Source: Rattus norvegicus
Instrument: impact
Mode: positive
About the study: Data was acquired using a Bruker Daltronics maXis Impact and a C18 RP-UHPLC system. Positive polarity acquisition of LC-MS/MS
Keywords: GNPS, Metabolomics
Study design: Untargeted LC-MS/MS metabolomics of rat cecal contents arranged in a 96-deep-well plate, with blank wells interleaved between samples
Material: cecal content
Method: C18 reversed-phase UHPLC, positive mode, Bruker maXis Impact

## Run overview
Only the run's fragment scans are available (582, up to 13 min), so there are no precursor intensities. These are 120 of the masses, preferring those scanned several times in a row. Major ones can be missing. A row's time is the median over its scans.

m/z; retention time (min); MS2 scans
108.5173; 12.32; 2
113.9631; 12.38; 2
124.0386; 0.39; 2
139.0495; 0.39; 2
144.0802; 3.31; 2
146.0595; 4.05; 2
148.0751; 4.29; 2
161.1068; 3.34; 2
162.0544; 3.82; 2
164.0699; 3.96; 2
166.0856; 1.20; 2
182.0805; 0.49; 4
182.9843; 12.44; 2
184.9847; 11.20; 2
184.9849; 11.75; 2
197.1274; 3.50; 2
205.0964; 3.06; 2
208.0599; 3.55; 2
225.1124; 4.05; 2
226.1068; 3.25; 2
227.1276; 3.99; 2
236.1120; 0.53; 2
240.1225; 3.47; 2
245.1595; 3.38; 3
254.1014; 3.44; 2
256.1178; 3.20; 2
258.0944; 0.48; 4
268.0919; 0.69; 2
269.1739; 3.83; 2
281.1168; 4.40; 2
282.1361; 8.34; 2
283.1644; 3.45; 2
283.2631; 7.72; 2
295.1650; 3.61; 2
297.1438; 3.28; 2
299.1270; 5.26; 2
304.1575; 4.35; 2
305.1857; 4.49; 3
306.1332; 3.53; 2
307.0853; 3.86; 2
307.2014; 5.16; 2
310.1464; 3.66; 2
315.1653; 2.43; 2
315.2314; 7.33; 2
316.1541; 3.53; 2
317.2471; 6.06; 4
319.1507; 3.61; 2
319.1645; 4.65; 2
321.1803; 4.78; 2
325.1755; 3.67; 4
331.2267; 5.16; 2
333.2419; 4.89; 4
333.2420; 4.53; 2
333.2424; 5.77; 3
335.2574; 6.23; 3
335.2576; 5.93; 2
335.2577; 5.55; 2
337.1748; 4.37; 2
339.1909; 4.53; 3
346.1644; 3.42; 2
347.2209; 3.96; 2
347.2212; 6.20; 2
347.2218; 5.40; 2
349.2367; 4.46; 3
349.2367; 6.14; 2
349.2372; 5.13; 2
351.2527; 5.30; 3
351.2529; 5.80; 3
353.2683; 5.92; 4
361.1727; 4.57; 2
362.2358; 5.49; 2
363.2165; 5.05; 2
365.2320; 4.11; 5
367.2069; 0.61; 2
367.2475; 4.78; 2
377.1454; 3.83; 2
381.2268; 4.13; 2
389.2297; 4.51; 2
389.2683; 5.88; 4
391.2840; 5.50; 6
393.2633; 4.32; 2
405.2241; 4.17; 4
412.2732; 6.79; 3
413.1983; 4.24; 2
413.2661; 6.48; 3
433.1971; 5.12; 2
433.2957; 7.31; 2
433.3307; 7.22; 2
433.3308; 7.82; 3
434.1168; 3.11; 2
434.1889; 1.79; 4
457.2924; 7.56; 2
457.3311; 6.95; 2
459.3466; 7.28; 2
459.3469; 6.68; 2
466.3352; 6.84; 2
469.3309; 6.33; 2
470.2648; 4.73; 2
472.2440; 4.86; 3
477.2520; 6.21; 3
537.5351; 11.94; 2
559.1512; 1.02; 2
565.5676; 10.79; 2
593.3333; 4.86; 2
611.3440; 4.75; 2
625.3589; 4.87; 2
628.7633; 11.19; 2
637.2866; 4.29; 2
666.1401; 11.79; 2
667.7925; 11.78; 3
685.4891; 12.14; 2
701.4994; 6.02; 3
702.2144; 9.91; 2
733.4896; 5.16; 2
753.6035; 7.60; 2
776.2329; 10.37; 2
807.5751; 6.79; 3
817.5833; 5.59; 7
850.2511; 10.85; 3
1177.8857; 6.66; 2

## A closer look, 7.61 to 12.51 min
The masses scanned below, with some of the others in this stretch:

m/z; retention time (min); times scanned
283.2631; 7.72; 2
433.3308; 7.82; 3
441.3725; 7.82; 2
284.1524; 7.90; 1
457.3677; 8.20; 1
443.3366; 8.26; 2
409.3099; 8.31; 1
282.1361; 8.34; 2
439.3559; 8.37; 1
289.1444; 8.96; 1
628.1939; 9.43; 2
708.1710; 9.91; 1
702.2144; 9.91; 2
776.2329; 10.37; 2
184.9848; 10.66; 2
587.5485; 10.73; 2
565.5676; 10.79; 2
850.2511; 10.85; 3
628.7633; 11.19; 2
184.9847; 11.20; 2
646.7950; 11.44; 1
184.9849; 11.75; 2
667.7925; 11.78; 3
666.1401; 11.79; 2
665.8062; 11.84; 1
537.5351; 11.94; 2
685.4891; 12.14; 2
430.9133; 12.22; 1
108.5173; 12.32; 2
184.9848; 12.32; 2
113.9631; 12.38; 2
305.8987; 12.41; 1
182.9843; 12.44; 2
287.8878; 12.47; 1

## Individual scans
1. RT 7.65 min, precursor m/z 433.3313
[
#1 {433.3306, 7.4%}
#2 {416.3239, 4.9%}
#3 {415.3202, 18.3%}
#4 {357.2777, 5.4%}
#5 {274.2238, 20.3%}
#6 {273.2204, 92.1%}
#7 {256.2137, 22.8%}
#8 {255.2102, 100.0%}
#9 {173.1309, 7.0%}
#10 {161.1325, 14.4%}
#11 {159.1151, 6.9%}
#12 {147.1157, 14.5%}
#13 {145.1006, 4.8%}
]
Tentatively Barbourgenin, CC1C2C(CC3C4CCC5CC(O)CCC5(C)C4CCC32C)OC12CCC(CO)CO2 or a related isomer (C27H44O4, [M+H]+).
Assigned peaks: m/z 433.3306 C27H45O4+ precursor; m/z 415.3202 C27H43O3+ (loss of H2O); m/z 357.2777 C24H37O2+ (loss of C3H8O2); m/z 273.2204 C19H29O+ (loss of C8H16O3); m/z 255.2102 C19H27+ (loss of C8H18O4); m/z 173.1309 C13H17+; m/z 161.1325 C12H17+; m/z 159.1151 C12H15+; m/z 147.1157 C11H15+; m/z 145.1006 C11H13+

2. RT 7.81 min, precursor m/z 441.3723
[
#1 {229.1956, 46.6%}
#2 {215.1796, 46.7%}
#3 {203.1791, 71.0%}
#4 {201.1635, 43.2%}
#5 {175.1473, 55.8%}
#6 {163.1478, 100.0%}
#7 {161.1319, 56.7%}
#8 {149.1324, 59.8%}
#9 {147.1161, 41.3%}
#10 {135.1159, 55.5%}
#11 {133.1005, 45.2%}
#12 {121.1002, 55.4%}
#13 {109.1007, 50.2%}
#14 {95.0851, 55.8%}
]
Neutral formula C30H48O2 ([M+H]+); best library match Soyaspongenol C, SMILES CC1(C)C=CC2(C)CCC3(C)C(=CCC4C5(C)CCC(O)C(C)(CO)C5CCC43C)C2C1. Compound class: Lipids and lipid-like molecules / Prenol lipids.
Assigned peaks: m/z 229.1956 C17H25+; m/z 215.1796 C16H23+; m/z 203.1791 C15H23+; m/z 201.1635 C15H21+; m/z 175.1473 C13H19+; m/z 163.1478 C12H19+; m/z 161.1319 C12H17+; m/z 149.1324 C11H17+; m/z 147.1161 C11H15+; m/z 135.1159 C10H15+; m/z 133.1005 C10H13+; m/z 121.1002 C9H13+; m/z 109.1007 C8H13+; m/z 95.0851 C7H11+

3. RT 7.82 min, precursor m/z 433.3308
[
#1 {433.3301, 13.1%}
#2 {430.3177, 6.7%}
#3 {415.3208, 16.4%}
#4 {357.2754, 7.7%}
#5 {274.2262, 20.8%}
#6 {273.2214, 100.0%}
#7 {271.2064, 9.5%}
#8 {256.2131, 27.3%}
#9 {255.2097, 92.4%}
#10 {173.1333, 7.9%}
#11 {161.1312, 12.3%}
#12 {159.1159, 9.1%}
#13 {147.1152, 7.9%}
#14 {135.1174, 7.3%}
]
The ion is C27H45O4+.
Assigned peaks: m/z 433.3301 C27H45O4+ precursor; m/z 415.3208 C27H43O3+ (loss of H2O); m/z 357.2754 C24H37O2+ (loss of C3H8O2); m/z 273.2214 C19H29O+ (loss of C8H16O3); m/z 255.2097 C19H27+ (loss of C8H18O4); m/z 161.1312 C12H17+; m/z 159.1159 C12H15+; m/z 147.1152 C11H15+

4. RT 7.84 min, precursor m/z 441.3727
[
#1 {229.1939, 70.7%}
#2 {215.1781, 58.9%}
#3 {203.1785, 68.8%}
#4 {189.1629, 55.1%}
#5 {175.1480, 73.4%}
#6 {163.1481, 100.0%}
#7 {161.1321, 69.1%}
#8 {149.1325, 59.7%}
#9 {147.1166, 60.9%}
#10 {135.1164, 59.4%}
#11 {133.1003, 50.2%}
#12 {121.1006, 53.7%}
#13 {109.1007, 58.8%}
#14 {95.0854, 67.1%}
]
[M+H]+ of Soyaspongenol C (C30H48O2); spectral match. CC1(C)C=CC2(C)CCC3(C)C(=CCC4C5(C)CCC(O)C(C)(CO)C5CCC43C)C2C1. Compound class: Lipids and lipid-like molecules / Prenol lipids.
Assigned peaks: m/z 229.1939 C17H25+; m/z 215.1781 C16H23+; m/z 203.1785 C15H23+; m/z 189.1629 C14H21+; m/z 175.1480 C13H19+; m/z 163.1481 C12H19+; m/z 161.1321 C12H17+; m/z 149.1325 C11H17+; m/z 147.1166 C11H15+; m/z 135.1164 C10H15+; m/z 133.1003 C10H13+; m/z 121.1006 C9H13+; m/z 109.1007 C8H13+; m/z 95.0854 C7H11+

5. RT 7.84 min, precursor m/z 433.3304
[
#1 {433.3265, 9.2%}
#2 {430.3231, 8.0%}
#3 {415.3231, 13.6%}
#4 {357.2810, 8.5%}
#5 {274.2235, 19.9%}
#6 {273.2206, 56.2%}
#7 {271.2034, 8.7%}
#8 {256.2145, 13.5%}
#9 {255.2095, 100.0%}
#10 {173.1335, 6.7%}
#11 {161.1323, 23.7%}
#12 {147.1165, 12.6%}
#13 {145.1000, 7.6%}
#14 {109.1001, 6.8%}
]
C27H45O4+; most likely C27H44O4 as [M+H]+. No structure assigned.
Assigned peaks: m/z 433.3265 C27H45O4+ precursor; m/z 273.2206 C19H29O+ (loss of C8H16O3); m/z 271.2034 C19H27O+ (loss of C8H18O3); m/z 255.2095 C19H27+ (loss of C8H18O4); m/z 161.1323 C12H17+; m/z 147.1165 C11H15+; m/z 145.1000 C11H13+; m/z 109.1001 C8H13+

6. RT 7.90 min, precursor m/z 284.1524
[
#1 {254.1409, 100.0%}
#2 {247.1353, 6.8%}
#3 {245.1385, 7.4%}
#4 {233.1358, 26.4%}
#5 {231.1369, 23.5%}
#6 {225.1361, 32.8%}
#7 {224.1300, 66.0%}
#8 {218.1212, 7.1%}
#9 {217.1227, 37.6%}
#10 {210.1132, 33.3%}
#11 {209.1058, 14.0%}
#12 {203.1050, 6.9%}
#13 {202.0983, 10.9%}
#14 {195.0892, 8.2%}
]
Precursor loses CH2O to 254.1409, C2H4O2 to 224.1300.

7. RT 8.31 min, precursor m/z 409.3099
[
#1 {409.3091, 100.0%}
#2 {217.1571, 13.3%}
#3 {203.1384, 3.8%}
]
The ion is C28H41O2+. A better scan would help confirm this.
Possible structures for C28H40O2 [M+H]+ (probability): 17% CC1CC(=O)CC2(C)C1CCC1(C)C2CC=C2C3=C(CCC(C)(C)C3=O)CCC21C; 13% CC1(C)CC(=O)C2=C(C1)C1=CCC3C(C)(CCC4C(C)(C)C(=O)CCC43C)C1CC2; 4% CC(C)c1cc2c(c(C(C)C)c1O)CCC1C3CCC4(C)CCC(=O)C34CCC21C; 66% none of these
Assigned peaks: m/z 409.3091 C28H41O2+ precursor; m/z 217.1571 C15H21O+ (loss of C13H20O)

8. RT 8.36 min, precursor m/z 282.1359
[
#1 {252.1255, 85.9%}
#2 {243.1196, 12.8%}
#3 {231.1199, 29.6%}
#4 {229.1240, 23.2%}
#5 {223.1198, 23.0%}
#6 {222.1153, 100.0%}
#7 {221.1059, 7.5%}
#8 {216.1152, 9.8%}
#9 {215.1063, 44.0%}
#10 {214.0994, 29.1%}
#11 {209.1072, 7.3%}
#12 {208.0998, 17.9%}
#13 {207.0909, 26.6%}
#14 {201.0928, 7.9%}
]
Precursor loses CH2O to 252.1255, C2H4O2 to 222.1153. Tentative formulas, best first: C14H21ClN3O+ 0.26.

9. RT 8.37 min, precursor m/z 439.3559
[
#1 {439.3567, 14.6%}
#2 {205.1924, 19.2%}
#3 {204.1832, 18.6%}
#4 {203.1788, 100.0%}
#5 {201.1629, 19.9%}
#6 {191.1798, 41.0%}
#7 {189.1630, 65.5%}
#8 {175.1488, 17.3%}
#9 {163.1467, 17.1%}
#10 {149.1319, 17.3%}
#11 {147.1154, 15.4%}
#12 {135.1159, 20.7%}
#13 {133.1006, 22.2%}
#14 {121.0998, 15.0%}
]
The ion is C30H47O2+. Likely class: Prenol lipids.
Assigned peaks: m/z 439.3567 C30H47O2+ precursor; m/z 203.1788 C15H23+; m/z 201.1629 C15H21+; m/z 191.1798 C14H23+; m/z 189.1630 C14H21+; m/z 163.1467 C12H19+; m/z 149.1319 C11H17+; m/z 147.1154 C11H15+; m/z 135.1159 C10H15+; m/z 133.1006 C10H13+; m/z 121.0998 C9H13+

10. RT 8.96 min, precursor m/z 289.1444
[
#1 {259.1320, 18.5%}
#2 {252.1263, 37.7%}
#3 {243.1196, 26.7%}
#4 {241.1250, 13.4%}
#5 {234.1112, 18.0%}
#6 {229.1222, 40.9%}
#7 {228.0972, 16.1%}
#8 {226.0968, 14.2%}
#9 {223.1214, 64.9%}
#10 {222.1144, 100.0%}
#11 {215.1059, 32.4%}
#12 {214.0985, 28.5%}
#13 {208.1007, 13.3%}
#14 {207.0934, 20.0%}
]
Precursor loses CH2O to 259.1320, C2H4O2 to 229.1222.

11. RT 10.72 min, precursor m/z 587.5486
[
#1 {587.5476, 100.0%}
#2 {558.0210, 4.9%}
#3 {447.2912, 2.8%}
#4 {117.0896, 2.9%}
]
The ion is C36H72N2NaO2+. Another ion of the same compound would help confirm this.

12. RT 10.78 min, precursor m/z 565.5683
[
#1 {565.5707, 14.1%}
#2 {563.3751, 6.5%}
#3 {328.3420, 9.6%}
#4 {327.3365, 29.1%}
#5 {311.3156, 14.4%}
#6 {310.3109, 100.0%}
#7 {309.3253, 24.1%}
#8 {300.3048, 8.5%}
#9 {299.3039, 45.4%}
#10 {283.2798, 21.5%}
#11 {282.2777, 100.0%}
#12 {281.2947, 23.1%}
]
[M+H]+ of C36H72N2O2; probably N-[2-(hexadecanoylamino)ethyl]octadecanamide, CCCCCCCCCCCCCCCCCC(=O)NCCNC(=O)CCCCCCCCCCCCCCC or a near isomer. Likely class: Fatty Acyls.
Assigned peaks: m/z 565.5707 C36H73N2O2+ precursor; m/z 327.3365 C20H43N2O+; m/z 310.3109 C20H40NO+; m/z 309.3253 C20H41N2+; m/z 299.3039 C18H39N2O+; m/z 282.2777 C18H36NO+; m/z 281.2947 C18H37N2+

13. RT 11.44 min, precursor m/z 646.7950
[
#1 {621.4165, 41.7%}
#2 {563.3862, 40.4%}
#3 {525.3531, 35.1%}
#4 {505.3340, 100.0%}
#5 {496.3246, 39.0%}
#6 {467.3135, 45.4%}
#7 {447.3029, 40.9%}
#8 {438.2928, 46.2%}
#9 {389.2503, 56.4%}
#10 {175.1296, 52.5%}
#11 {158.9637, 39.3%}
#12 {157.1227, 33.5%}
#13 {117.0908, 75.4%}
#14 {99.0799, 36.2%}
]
Low-mass fragments fit 117.0908 C6H13O2+.

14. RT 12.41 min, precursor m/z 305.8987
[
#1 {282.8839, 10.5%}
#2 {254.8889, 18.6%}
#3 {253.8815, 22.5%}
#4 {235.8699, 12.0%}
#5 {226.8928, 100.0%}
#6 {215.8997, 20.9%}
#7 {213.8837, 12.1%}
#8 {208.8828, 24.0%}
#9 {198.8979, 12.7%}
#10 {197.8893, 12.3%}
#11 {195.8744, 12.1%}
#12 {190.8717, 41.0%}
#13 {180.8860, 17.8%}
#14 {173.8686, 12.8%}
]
Likely inorganic or metal-containing ion.

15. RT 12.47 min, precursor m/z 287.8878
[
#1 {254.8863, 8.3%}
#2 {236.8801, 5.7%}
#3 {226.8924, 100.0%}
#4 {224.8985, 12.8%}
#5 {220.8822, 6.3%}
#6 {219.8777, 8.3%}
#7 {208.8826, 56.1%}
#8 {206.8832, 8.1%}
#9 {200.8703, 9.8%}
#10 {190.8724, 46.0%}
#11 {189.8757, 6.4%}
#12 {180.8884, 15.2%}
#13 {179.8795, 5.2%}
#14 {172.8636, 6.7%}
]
Likely inorganic or metal-containing ion.

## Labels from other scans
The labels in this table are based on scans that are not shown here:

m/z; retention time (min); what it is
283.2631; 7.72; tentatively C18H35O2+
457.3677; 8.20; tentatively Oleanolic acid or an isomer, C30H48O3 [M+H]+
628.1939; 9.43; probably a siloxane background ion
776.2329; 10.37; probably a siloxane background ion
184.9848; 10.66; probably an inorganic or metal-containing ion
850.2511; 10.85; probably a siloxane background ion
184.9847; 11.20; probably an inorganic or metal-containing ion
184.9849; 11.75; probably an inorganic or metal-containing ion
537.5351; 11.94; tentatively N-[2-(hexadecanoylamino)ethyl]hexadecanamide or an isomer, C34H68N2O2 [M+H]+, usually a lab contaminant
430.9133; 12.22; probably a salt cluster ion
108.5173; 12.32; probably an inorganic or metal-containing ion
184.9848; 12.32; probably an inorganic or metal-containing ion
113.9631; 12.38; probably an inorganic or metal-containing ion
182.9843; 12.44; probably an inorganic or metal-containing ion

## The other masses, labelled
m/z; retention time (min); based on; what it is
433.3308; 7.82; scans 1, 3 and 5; tentatively Barbourgenin or an isomer, C27H44O4 [M+H]+
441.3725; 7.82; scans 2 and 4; putatively Soyaspongenol C, C30H48O2 [M+H]+
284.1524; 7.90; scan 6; not assigned
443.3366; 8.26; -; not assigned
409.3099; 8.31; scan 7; probably C28H41O2+
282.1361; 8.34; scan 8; not assigned
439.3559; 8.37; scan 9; C30H47O2+
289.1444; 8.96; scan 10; not assigned
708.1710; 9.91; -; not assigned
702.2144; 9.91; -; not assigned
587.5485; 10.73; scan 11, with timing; probably [M+Na]+ of the molecule that gives 565.5676 (likely N-[2-(hexadecanoylamino)ethyl]octadecanamide or an isomer), usually a lab contaminant
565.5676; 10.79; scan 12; likely N-[2-(hexadecanoylamino)ethyl]octadecanamide or an isomer, C36H72N2O2 [M+H]+, usually a lab contaminant
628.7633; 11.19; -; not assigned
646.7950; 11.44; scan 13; not assigned
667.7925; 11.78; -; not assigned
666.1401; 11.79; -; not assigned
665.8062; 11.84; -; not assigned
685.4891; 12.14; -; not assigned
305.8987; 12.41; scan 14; probably an inorganic or metal-containing ion
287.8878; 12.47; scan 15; probably an inorganic or metal-containing ion

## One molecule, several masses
- At 10.79 min, 2 masses probably come from one molecule, likely N-[2-(hexadecanoylamino)ethyl]octadecanamide or an isomer (C36H72N2O2), usually a lab contaminant: 565.5676 [M+H]+ and 587.5485 [M+Na]+.